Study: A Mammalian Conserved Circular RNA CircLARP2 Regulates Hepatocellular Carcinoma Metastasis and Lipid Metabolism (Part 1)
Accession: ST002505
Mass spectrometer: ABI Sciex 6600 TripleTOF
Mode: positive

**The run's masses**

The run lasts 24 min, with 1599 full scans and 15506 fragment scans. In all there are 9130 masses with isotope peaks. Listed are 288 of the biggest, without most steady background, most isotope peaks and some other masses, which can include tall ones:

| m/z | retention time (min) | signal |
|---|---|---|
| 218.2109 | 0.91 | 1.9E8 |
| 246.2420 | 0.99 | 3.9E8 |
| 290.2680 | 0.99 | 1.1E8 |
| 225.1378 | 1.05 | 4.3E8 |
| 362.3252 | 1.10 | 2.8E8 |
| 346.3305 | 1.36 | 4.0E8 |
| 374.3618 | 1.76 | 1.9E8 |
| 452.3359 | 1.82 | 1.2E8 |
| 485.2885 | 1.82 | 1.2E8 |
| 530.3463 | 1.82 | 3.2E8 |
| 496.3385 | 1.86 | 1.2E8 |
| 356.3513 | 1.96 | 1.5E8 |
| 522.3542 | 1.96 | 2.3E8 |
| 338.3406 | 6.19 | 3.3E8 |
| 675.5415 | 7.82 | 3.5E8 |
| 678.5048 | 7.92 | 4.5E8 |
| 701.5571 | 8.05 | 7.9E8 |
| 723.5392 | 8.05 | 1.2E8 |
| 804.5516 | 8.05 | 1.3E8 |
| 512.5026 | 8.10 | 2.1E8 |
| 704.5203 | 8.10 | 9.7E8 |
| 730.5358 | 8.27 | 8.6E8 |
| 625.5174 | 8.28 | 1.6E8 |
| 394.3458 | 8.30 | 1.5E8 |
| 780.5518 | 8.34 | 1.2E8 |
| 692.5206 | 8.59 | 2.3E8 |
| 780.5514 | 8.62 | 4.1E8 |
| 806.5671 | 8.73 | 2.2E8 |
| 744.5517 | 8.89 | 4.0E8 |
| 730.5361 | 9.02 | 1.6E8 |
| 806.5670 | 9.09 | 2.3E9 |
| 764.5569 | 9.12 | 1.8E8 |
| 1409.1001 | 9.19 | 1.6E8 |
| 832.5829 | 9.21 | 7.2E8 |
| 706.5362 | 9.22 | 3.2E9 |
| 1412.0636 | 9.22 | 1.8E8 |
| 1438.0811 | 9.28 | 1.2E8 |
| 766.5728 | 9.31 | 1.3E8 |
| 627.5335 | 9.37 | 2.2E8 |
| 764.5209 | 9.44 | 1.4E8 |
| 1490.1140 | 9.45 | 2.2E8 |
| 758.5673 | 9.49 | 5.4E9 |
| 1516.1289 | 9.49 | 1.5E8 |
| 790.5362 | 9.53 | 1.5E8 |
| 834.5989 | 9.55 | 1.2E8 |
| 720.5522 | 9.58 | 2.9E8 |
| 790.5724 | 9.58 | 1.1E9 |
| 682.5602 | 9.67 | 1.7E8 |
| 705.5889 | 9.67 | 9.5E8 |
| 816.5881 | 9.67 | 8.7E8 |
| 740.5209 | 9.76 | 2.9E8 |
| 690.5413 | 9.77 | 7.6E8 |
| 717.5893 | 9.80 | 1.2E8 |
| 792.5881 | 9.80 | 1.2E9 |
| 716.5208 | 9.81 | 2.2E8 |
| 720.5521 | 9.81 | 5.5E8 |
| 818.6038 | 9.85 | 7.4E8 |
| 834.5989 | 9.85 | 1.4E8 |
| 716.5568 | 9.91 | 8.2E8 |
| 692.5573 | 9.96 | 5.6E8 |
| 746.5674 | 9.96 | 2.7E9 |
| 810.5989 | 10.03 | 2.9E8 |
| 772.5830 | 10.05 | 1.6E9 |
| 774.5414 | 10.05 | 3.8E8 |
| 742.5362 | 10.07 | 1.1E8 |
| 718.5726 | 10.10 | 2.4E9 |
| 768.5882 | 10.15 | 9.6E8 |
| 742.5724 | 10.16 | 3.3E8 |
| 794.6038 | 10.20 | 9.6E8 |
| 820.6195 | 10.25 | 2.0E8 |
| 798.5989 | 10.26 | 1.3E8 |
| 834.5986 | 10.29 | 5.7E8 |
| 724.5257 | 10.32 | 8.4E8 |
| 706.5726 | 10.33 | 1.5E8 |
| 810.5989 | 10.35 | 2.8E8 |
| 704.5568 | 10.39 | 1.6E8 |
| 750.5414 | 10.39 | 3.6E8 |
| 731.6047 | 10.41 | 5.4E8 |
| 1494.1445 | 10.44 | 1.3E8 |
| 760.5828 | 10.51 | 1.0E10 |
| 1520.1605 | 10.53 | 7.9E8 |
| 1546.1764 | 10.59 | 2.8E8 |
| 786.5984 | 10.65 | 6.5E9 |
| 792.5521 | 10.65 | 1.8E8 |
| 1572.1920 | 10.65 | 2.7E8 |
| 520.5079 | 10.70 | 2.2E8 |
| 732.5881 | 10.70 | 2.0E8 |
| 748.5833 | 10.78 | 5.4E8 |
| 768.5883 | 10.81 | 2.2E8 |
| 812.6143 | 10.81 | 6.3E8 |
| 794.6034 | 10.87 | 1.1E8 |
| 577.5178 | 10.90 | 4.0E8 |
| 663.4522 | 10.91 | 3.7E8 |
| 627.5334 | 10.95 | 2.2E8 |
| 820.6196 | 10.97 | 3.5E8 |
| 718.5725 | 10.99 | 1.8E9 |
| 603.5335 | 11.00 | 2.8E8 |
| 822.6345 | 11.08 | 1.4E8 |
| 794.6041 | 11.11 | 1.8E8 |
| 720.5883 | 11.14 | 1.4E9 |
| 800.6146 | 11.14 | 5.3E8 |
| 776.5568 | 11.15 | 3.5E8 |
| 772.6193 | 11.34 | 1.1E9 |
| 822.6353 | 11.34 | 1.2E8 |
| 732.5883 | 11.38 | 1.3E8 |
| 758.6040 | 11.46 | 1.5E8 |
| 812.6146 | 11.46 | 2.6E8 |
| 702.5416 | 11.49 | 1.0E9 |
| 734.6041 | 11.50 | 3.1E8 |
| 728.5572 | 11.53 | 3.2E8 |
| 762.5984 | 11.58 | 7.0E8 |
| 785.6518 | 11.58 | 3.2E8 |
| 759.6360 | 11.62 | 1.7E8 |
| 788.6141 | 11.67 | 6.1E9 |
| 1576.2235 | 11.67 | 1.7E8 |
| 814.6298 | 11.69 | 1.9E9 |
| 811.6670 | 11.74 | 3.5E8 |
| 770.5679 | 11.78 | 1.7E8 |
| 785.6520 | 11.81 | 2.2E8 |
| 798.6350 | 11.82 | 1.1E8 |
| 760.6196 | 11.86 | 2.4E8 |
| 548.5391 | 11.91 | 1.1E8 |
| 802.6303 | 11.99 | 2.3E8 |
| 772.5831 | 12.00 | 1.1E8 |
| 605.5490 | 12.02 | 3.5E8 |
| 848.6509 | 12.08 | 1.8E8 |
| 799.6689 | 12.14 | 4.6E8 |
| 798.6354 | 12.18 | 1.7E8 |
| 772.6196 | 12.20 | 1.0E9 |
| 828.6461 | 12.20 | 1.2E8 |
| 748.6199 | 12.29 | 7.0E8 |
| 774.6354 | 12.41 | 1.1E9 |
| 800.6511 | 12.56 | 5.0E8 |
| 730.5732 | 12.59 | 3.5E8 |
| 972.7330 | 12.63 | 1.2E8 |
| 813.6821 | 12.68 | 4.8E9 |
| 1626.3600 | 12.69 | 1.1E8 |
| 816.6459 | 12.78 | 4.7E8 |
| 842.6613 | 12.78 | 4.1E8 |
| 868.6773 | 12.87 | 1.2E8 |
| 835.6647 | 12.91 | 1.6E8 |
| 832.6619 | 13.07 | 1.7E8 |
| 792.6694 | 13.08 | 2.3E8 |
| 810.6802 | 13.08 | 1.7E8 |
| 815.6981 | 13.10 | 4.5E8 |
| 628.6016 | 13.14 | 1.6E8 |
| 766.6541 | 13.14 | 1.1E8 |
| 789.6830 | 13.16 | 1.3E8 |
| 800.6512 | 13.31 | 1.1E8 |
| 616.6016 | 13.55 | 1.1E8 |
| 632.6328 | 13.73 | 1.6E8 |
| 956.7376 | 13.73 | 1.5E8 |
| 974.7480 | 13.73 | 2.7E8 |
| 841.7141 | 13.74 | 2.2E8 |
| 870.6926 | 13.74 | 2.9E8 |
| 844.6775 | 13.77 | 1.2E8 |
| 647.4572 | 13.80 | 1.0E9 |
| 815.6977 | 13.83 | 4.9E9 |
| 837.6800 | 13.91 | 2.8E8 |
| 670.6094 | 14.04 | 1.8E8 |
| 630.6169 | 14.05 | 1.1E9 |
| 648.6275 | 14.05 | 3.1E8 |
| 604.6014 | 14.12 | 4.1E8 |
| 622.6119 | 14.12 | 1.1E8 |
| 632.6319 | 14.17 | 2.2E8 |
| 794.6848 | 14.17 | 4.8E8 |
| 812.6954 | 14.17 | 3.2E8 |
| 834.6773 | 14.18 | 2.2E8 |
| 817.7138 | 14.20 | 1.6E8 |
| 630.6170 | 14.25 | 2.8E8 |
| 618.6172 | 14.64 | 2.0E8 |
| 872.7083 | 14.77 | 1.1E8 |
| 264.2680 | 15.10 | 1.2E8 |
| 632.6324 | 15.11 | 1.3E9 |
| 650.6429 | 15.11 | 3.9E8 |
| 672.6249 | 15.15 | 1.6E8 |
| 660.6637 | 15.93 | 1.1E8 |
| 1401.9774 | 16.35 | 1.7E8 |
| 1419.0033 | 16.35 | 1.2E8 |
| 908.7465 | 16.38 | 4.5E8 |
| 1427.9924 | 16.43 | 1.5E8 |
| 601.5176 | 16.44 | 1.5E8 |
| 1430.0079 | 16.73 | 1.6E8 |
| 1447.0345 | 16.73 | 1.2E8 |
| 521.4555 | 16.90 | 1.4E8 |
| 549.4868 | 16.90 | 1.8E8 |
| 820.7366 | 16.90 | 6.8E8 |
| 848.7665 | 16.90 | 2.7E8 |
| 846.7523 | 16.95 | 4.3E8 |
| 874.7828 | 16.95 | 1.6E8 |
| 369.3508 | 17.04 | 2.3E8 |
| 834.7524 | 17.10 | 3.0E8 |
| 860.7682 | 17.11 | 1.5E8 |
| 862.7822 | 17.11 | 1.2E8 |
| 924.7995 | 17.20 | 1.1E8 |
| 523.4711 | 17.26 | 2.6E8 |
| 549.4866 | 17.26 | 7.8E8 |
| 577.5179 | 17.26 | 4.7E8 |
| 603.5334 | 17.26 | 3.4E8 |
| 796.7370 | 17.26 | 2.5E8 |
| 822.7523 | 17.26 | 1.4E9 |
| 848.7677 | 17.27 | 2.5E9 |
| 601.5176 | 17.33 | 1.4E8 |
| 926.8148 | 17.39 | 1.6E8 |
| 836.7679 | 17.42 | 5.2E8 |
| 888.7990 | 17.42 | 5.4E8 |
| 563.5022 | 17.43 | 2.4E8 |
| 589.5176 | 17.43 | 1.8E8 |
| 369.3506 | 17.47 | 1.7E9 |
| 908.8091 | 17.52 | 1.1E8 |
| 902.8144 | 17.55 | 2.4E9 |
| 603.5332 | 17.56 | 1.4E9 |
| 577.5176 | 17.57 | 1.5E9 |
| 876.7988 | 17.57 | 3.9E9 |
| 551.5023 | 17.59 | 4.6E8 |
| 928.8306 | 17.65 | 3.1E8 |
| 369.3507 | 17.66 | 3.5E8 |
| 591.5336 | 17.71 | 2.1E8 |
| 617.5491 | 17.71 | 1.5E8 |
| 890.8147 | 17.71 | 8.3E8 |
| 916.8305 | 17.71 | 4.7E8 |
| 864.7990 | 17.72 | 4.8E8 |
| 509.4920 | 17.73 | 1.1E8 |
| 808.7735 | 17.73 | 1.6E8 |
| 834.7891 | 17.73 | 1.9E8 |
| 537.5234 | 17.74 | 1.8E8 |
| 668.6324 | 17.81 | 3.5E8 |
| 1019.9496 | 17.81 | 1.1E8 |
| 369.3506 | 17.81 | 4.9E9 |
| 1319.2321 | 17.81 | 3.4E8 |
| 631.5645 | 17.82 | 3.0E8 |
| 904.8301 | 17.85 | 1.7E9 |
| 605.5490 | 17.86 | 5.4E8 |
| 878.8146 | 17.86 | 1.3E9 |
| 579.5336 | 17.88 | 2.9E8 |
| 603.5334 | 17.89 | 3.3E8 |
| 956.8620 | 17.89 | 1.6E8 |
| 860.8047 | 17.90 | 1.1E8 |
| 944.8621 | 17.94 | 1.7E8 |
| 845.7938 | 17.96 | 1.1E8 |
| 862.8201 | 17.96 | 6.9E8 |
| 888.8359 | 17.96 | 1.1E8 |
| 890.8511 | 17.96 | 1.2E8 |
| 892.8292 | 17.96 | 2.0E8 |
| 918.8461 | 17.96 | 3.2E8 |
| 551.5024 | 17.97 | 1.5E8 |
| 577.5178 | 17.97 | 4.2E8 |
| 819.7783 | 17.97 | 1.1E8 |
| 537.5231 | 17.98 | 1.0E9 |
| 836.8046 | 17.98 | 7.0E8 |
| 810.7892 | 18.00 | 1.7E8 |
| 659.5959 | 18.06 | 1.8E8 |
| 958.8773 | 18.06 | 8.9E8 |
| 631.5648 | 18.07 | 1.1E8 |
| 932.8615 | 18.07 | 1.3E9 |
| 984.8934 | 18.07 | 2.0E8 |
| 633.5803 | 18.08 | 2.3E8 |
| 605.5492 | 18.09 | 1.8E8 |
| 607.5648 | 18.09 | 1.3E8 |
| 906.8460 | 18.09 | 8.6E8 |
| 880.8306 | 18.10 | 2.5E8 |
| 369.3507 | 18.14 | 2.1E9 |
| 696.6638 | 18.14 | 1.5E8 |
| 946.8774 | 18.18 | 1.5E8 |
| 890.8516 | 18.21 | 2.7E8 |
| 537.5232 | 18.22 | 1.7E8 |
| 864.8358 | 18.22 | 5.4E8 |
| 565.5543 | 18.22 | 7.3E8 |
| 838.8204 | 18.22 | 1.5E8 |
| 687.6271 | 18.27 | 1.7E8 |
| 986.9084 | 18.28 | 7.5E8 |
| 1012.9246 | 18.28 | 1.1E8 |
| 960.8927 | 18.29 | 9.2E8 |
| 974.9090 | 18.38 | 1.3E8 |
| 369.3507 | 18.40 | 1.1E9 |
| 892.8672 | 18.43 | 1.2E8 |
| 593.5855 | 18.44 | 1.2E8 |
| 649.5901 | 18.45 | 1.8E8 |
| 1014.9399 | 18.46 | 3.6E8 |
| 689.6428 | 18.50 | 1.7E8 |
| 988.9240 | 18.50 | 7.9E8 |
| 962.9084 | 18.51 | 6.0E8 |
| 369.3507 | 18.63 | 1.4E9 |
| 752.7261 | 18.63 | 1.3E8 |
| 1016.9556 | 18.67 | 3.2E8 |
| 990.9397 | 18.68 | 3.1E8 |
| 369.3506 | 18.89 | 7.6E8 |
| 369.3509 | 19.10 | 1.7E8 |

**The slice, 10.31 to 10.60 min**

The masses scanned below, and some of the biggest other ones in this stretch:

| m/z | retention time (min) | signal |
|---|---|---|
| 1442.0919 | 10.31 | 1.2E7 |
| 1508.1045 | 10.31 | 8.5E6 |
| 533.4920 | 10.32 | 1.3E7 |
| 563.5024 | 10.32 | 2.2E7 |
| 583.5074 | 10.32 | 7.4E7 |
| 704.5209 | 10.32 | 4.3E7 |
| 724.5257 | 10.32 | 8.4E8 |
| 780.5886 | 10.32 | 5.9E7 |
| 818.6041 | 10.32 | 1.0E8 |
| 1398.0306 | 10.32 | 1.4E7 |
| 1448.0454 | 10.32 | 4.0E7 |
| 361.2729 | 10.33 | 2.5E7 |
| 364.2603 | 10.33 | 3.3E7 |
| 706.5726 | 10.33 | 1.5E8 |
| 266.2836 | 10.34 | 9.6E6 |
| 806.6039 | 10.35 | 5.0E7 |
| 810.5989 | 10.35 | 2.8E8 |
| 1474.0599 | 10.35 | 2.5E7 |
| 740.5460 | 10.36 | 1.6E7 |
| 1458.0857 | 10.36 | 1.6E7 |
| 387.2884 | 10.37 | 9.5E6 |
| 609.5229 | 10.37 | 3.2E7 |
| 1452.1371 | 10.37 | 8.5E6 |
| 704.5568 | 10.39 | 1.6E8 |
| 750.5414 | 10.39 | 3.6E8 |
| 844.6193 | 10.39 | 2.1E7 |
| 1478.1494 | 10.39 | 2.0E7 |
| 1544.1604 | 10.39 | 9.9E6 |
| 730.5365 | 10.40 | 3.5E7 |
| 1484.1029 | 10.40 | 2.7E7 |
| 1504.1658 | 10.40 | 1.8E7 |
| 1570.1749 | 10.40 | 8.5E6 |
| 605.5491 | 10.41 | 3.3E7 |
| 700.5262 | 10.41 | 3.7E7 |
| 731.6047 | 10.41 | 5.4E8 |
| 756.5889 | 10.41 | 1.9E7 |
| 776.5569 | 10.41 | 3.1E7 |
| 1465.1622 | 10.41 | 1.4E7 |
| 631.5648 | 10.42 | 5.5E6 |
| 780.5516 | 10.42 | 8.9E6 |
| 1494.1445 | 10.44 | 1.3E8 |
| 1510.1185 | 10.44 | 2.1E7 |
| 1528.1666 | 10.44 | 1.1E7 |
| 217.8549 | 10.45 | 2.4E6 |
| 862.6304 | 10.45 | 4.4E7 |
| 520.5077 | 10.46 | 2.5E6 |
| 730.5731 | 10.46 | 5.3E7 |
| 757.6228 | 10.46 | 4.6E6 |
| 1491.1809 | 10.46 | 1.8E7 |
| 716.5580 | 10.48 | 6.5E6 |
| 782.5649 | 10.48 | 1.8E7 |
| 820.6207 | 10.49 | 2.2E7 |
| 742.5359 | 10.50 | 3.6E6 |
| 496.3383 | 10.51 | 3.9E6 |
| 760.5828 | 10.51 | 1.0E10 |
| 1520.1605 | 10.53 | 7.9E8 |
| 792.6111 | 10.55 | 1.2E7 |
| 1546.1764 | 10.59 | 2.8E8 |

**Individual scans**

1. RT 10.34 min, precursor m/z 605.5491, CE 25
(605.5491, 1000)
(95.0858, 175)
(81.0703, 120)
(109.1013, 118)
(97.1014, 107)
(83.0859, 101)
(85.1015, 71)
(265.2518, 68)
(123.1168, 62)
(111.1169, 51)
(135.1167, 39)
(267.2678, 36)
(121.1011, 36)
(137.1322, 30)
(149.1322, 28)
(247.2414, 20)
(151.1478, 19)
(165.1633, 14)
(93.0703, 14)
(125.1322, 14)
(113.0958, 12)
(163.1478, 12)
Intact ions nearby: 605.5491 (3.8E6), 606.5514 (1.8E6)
The ion is C39H73O4+. Class: Glycerolipids.
Assigned peaks: 81.0703 = C6H9+ | 83.0859 = C6H11+ | 85.1015 = C6H13+ | 93.0703 = C7H9+ | 95.0858 = C7H11+ | 97.1014 = C7H13+ | 109.1013 = C8H13+ | 111.1169 = C8H15+ | 113.0958 = C7H13O+ | 121.1011 = C9H13+ | 123.1168 = C9H15+ | 125.1322 = C9H17+ | 135.1167 = C10H15+ | 137.1322 = C10H17+ | 149.1322 = C11H17+ | 151.1478 = C11H19+ | 163.1478 = C12H19+ | 165.1633 = C12H21+ | 247.2414 = C18H31+ | 265.2518 = C18H33O+ | 267.2678 = C18H35O+ | 605.5491 = precursor

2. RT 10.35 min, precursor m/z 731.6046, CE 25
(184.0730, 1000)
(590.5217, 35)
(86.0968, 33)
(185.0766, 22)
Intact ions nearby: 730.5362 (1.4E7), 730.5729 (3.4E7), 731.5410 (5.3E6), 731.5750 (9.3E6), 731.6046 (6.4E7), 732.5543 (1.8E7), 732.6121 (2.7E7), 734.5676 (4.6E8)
sphingomyelin; SM 36:1;O2; C41H83N2O6P; [M+H]+.
Assigned peaks: 184.0730 = C5H15NO4P+

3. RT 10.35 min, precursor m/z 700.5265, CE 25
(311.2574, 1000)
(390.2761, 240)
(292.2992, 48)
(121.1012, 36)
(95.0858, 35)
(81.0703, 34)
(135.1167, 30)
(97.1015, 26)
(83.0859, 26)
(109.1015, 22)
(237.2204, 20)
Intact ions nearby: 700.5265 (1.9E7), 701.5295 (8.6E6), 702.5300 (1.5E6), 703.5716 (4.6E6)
Lipid PE O-34:3 (C39H74NO7P, [M+H]+); chains and positions are not fixed.
Assigned peaks: 292.2992 = C20H38N+ | 311.2574 = C19H35O3+ | 390.2761 = C20H41NO4P+

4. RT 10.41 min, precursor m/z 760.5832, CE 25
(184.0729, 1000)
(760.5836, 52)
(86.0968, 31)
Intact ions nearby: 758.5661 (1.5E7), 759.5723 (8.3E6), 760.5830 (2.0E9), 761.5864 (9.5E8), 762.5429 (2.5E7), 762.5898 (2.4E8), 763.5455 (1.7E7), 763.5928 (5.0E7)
Likely formula C42H82NO8P ([M+H]+, ion C42H83NO8P+). Class: Glycerophospholipids.
Assigned peaks: 184.0729 = C5H15NO4P+ | 760.5836 = precursor

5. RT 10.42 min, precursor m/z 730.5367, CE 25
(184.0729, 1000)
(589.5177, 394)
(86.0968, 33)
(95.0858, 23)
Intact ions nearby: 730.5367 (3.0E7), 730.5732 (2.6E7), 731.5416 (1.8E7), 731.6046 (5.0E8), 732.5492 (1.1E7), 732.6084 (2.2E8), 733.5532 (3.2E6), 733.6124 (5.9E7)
The ion is C40H77NO8P+. Class: Glycerophospholipids.
Assigned peaks: 184.0729 = C5H15NO4P+ | 589.5177 = C38H69O4+

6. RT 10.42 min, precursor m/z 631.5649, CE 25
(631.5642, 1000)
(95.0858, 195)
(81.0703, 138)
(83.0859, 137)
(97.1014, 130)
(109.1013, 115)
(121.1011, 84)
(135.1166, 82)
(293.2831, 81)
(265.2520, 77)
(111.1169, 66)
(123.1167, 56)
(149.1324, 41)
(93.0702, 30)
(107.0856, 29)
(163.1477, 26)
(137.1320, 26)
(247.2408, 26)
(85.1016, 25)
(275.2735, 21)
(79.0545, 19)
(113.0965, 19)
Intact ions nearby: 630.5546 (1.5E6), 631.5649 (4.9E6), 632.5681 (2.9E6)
Likely formula C41H76O5 ([M+H-H2O]+, ion C41H75O4+). Class: Glycerolipids.
Assigned peaks: 79.0545 = C6H7+ | 81.0703 = C6H9+ | 83.0859 = C6H11+ | 85.1016 = C6H13+ | 93.0702 = C7H9+ | 95.0858 = C7H11+ | 97.1014 = C7H13+ | 107.0856 = C8H11+ | 109.1013 = C8H13+ | 111.1169 = C8H15+ | 113.0965 = C7H13O+ | 121.1011 = C9H13+ | 123.1167 = C9H15+ | 135.1166 = C10H15+ | 137.1320 = C10H17+ | 149.1324 = C11H17+ | 163.1477 = C12H19+ | 265.2520 = C18H33O+ | 275.2735 = C20H35+ | 631.5642 = precursor

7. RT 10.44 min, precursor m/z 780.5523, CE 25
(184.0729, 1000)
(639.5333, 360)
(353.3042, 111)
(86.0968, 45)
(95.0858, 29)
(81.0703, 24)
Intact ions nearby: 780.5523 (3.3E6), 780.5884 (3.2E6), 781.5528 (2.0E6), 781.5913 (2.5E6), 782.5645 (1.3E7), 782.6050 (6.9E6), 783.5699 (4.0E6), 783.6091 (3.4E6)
The ion is C44H79NO8P+. Class: Glycerophospholipids.
Assigned peaks: 86.0968 = C5H12N+ | 184.0729 = C5H15NO4P+ | 353.3042 = C22H41O3+

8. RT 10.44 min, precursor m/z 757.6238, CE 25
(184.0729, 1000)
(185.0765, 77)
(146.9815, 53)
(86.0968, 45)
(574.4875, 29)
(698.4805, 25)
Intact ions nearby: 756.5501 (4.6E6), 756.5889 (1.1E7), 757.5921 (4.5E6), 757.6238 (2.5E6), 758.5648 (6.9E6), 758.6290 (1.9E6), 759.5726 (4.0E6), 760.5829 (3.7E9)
Lipid SM 38:2;O2 (C43H85N2O6P, [M+H]+); chains and positions are not fixed.
Assigned peaks: 86.0968 = C5H12N+ | 184.0729 = C5H15NO4P+

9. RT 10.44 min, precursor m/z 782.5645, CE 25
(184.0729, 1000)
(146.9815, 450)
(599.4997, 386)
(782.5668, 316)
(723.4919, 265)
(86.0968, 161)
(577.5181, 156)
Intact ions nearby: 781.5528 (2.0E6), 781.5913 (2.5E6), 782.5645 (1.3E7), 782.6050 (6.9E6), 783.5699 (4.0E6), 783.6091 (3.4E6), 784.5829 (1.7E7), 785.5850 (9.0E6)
The ion is C42H82NNaO8P+. Class: Glycerophospholipids.
Assigned peaks: 86.0968 = C5H12N+ | 146.9815 = C2H5NaO4P+ | 599.4997 = C37H68NaO4+ | 723.4919 = C39H73NaO8P+ (loss of C3H9N) | 782.5668 = precursor

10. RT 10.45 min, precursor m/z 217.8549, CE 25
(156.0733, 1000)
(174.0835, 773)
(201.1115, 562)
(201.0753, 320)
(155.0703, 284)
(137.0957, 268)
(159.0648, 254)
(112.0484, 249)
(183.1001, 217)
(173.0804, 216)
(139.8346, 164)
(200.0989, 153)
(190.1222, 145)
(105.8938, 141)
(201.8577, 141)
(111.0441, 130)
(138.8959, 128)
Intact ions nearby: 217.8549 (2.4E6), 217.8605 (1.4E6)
Not annotated.

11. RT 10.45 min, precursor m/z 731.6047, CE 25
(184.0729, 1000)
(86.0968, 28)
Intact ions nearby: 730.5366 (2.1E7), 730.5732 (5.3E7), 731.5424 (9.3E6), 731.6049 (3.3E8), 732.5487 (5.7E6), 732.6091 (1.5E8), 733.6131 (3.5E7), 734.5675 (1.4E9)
SM 36:1;O2, C41H83N2O6P, [M+H]+; sphingomyelin by its class-specific fragments. Sum composition; the individual chains are not resolved.
Assigned peaks: 184.0729 = C5H15NO4P+

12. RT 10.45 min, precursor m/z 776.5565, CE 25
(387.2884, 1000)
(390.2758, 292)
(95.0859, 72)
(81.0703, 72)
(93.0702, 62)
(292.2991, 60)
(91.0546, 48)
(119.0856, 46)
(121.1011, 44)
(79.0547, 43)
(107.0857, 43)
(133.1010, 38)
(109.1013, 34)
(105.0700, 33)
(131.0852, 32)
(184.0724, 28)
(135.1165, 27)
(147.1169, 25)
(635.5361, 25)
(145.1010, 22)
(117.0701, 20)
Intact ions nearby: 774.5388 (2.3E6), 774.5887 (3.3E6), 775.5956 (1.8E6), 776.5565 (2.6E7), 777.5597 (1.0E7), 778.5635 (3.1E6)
The ion is C45H79NO7P+. Class: Glycerophospholipids.
Assigned peaks: 79.0547 = C6H7+ | 81.0703 = C6H9+ | 91.0546 = C7H7+ | 93.0702 = C7H9+ | 95.0859 = C7H11+ | 107.0857 = C8H11+ | 119.0856 = C9H11+ | 121.1011 = C9H13+ | 292.2991 = C20H38N+ | 387.2884 = C25H39O3+ | 390.2758 = C20H41NO4P+

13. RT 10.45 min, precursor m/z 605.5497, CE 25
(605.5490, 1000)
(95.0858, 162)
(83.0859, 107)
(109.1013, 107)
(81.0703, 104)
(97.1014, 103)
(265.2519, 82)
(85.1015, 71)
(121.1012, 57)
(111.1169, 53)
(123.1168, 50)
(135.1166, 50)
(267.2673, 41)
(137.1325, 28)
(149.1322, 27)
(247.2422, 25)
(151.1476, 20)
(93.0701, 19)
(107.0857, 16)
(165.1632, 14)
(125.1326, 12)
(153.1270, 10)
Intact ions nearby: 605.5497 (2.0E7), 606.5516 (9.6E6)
The ion is C39H73O4+. Class: Glycerolipids.
Assigned peaks: 81.0703 = C6H9+ | 83.0859 = C6H11+ | 85.1015 = C6H13+ | 93.0701 = C7H9+ | 95.0858 = C7H11+ | 97.1014 = C7H13+ | 107.0857 = C8H11+ | 109.1013 = C8H13+ | 111.1169 = C8H15+ | 121.1012 = C9H13+ | 123.1168 = C9H15+ | 125.1326 = C9H17+ | 135.1166 = C10H15+ | 137.1325 = C10H17+ | 149.1322 = C11H17+ | 151.1476 = C11H19+ | 153.1270 = C10H17O+ | 165.1632 = C12H21+ | 247.2422 = C18H31+ | 265.2519 = C18H33O+ | 605.5490 = precursor

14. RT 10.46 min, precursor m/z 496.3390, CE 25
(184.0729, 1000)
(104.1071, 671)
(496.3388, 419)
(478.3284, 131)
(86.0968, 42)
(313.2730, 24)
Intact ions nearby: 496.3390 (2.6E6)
Level 3: LPC 16:0 | C24H50NO7P | [M+H]+.
Assigned peaks: 86.0968 = C5H12N+ | 104.1071 = C5H14NO+ | 184.0729 = C5H15NO4P+ | 478.3284 = C24H49NO6P+ (loss of H2O) | 496.3388 = precursor

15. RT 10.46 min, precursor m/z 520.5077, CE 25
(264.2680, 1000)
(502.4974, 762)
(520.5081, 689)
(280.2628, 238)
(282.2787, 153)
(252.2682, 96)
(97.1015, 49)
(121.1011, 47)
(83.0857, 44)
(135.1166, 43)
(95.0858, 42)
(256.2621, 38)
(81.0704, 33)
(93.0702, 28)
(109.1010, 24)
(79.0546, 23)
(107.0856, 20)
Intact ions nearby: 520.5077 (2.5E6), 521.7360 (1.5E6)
Level 3: Cer 18:1;O2/16:0 | C34H67NO3 | [M+H-H2O]+.
Assigned peaks: 83.0857 = C6H11+ | 95.0858 = C7H11+ | 97.1015 = C7H13+ | 121.1011 = C9H13+ | 135.1166 = C10H15+ | 252.2682 = C17H34N+ | 264.2680 = C18H34N+ | 280.2628 = C18H34NO+ | 282.2787 = C18H36NO+ | 502.4974 = C34H64NO+ (loss of H2O) | 520.5081 = precursor

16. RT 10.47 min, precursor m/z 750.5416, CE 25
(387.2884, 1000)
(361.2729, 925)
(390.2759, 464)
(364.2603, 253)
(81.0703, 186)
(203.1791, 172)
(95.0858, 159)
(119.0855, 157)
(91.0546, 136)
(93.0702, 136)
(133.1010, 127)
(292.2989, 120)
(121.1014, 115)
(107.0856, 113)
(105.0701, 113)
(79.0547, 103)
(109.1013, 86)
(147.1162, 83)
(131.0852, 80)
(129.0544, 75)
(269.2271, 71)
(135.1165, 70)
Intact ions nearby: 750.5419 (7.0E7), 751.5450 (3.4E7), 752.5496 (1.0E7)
The ion is C43H77NO7P+. Class: Glycerophospholipids.
Assigned peaks: 79.0547 = C6H7+ | 81.0703 = C6H9+ | 91.0546 = C7H7+ | 93.0702 = C7H9+ | 95.0858 = C7H11+ | 105.0701 = C8H9+ | 107.0856 = C8H11+ | 109.1013 = C8H13+ | 119.0855 = C9H11+ | 121.1014 = C9H13+ | 129.0544 = C6H9O3+ | 131.0852 = C10H11+ | 133.1010 = C10H13+ | 135.1165 = C10H15+ | 147.1162 = C11H15+ | 203.1791 = C15H23+ | 269.2271 = C20H29+ | 361.2729 = C23H37O3+ | 364.2603 = C18H39NO4P+ | 387.2884 = C25H39O3+ | 390.2759 = C20H41NO4P+

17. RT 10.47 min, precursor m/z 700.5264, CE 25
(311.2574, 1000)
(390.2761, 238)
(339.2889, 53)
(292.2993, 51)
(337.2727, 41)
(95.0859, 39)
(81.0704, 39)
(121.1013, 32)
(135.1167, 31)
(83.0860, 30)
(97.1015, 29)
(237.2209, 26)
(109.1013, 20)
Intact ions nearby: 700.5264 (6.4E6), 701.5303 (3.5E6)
Likely formula C39H74NO7P ([M+H]+, ion C39H75NO7P+).
Assigned peaks: 292.2993 = C20H38N+ | 311.2574 = C19H35O3+ | 339.2889 = C21H39O3+ | 390.2761 = C20H41NO4P+

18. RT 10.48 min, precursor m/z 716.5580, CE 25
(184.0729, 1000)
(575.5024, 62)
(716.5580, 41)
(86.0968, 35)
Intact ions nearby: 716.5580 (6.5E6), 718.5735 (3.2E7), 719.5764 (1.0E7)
[M+H]+ of PC O-32:2, C40H78NO7P (rule-based lipid annotation).
Assigned peaks: 184.0729 = C5H15NO4P+ | 575.5024 = C37H67O4+ | 716.5580 = precursor

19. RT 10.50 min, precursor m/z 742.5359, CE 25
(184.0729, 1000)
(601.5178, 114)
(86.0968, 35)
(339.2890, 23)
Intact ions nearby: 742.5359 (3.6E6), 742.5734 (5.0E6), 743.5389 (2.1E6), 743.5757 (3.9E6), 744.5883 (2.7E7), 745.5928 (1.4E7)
The ion is C41H77NO8P+.
Assigned peaks: 184.0729 = C5H15NO4P+ | 601.5178 = C39H69O4+

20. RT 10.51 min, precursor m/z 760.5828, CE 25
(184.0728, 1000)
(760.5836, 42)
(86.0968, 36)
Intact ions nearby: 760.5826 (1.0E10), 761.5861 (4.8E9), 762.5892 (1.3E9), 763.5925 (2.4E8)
Likely formula C42H82NO8P ([M+H]+, ion C42H83NO8P+). Class: Glycerophospholipids.
Assigned peaks: 184.0728 = C5H15NO4P+ | 760.5836 = precursor

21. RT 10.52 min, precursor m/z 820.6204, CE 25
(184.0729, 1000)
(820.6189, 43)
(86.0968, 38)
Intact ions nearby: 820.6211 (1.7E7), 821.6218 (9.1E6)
Likely formula C48H86NO7P ([M+H]+, ion C48H87NO7P+).
Assigned peaks: 184.0729 = C5H15NO4P+ | 820.6189 = precursor

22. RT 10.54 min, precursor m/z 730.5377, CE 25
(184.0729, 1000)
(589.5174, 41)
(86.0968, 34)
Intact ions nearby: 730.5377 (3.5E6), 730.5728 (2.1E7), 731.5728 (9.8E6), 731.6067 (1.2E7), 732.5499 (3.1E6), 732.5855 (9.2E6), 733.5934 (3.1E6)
Likely formula C40H76NO8P ([M+H]+, ion C40H77NO8P+). Class: Glycerophospholipids.
Assigned peaks: 184.0729 = C5H15NO4P+

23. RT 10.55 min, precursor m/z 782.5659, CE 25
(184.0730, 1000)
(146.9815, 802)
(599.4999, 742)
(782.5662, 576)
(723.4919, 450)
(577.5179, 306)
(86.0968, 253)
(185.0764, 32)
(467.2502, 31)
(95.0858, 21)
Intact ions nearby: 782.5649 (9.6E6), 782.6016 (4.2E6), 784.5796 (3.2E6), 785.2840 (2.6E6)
The ion is C42H82NNaO8P+. Class: Glycerophospholipids.
Assigned peaks: 86.0968 = C5H12N+ | 146.9815 = C2H5NaO4P+ | 599.4999 = C37H68NaO4+ | 723.4919 = C39H73NaO8P+ (loss of C3H9N) | 782.5662 = precursor

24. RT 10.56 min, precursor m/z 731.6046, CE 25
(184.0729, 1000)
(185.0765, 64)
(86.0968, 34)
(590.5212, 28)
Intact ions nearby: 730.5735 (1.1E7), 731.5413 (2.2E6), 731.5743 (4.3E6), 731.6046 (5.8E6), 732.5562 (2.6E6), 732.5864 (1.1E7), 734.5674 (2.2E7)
The ion is C41H84N2O6P+.
Assigned peaks: 184.0729 = C5H15NO4P+

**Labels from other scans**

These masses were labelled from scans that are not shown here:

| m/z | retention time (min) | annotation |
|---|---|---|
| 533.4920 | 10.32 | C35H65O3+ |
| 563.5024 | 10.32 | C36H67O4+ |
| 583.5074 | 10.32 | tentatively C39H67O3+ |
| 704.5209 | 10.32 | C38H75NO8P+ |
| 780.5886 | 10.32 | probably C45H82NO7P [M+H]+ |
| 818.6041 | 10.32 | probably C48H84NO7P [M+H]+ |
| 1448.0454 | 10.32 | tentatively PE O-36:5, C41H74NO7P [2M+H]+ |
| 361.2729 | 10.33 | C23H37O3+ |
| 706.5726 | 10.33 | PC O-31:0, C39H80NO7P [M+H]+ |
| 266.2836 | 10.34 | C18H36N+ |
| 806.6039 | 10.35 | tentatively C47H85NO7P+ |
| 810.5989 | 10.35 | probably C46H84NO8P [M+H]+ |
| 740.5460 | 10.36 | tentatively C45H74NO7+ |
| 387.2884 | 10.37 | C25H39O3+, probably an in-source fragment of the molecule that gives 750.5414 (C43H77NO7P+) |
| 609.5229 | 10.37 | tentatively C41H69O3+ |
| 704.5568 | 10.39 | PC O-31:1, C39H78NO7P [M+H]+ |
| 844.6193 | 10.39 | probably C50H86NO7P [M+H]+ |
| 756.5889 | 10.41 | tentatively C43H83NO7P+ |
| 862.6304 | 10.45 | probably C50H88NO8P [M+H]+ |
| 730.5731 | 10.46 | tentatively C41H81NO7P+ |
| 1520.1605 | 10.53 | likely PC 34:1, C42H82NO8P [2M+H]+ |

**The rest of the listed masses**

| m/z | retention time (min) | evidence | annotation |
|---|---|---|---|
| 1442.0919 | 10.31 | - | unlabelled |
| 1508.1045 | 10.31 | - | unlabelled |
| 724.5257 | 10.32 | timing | probably [M+H]+ of the molecule that gives 1448.0454 (tentatively PE O-36:5) |
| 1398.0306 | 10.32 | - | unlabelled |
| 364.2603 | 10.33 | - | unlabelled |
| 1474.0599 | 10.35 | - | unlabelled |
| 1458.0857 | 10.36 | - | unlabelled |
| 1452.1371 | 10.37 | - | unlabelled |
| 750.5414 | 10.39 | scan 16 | C43H77NO7P+ |
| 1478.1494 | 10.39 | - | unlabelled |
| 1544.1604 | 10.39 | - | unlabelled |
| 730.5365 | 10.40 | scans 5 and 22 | probably C40H76NO8P [M+H]+ |
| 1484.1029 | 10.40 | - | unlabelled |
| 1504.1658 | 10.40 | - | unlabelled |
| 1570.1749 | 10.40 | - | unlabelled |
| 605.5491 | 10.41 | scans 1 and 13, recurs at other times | C39H73O4+ (perhaps background, or a peak's tail) |
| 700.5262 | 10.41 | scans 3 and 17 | PE O-34:3, C39H74NO7P [M+H]+ |
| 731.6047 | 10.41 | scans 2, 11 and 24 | SM 36:1;O2, C41H83N2O6P [M+H]+ |
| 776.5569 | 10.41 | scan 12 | C45H79NO7P+ |
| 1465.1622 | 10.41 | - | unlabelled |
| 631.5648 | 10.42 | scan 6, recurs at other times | probably C41H76O5 [M+H-H2O]+ (perhaps background, or a peak's tail) |
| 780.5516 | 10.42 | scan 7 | C44H79NO8P+ |
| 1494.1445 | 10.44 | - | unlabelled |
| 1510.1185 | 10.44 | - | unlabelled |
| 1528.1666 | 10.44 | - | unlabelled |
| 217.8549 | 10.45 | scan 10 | unlabelled |
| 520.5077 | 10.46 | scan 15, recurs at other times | Cer 18:1;O2/16:0, C34H67NO3 [M+H-H2O]+ (perhaps background, or a peak's tail) |
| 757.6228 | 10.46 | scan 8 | SM 38:2;O2, C43H85N2O6P [M+H]+ |
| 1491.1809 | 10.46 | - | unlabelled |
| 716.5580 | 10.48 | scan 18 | PC O-32:2, C40H78NO7P [M+H]+ |
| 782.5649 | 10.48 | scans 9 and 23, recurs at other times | C42H82NNaO8P+ (perhaps background, or a peak's tail) |
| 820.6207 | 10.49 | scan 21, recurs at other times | probably C48H86NO7P [M+H]+ (perhaps background, or a peak's tail) |
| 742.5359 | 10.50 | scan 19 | C41H77NO8P+ |
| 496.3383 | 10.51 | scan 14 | LPC 16:0, C24H50NO7P [M+H]+ |
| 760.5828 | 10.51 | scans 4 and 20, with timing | probably [M+H]+ of the molecule that gives 1520.1605 (likely PC 34:1) |
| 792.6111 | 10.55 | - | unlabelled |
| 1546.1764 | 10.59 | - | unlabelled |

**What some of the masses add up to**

- At 10.32 min, 2 masses probably come from one molecule, tentatively PE O-36:5 (C41H74NO7P): 1448.0454 [2M+H]+ and 724.5257 [M+H]+.
- At 10.53 min, 2 masses probably come from one molecule, likely PC 34:1 (C42H82NO8P): 1520.1605 [2M+H]+ and 760.5828 [M+H]+.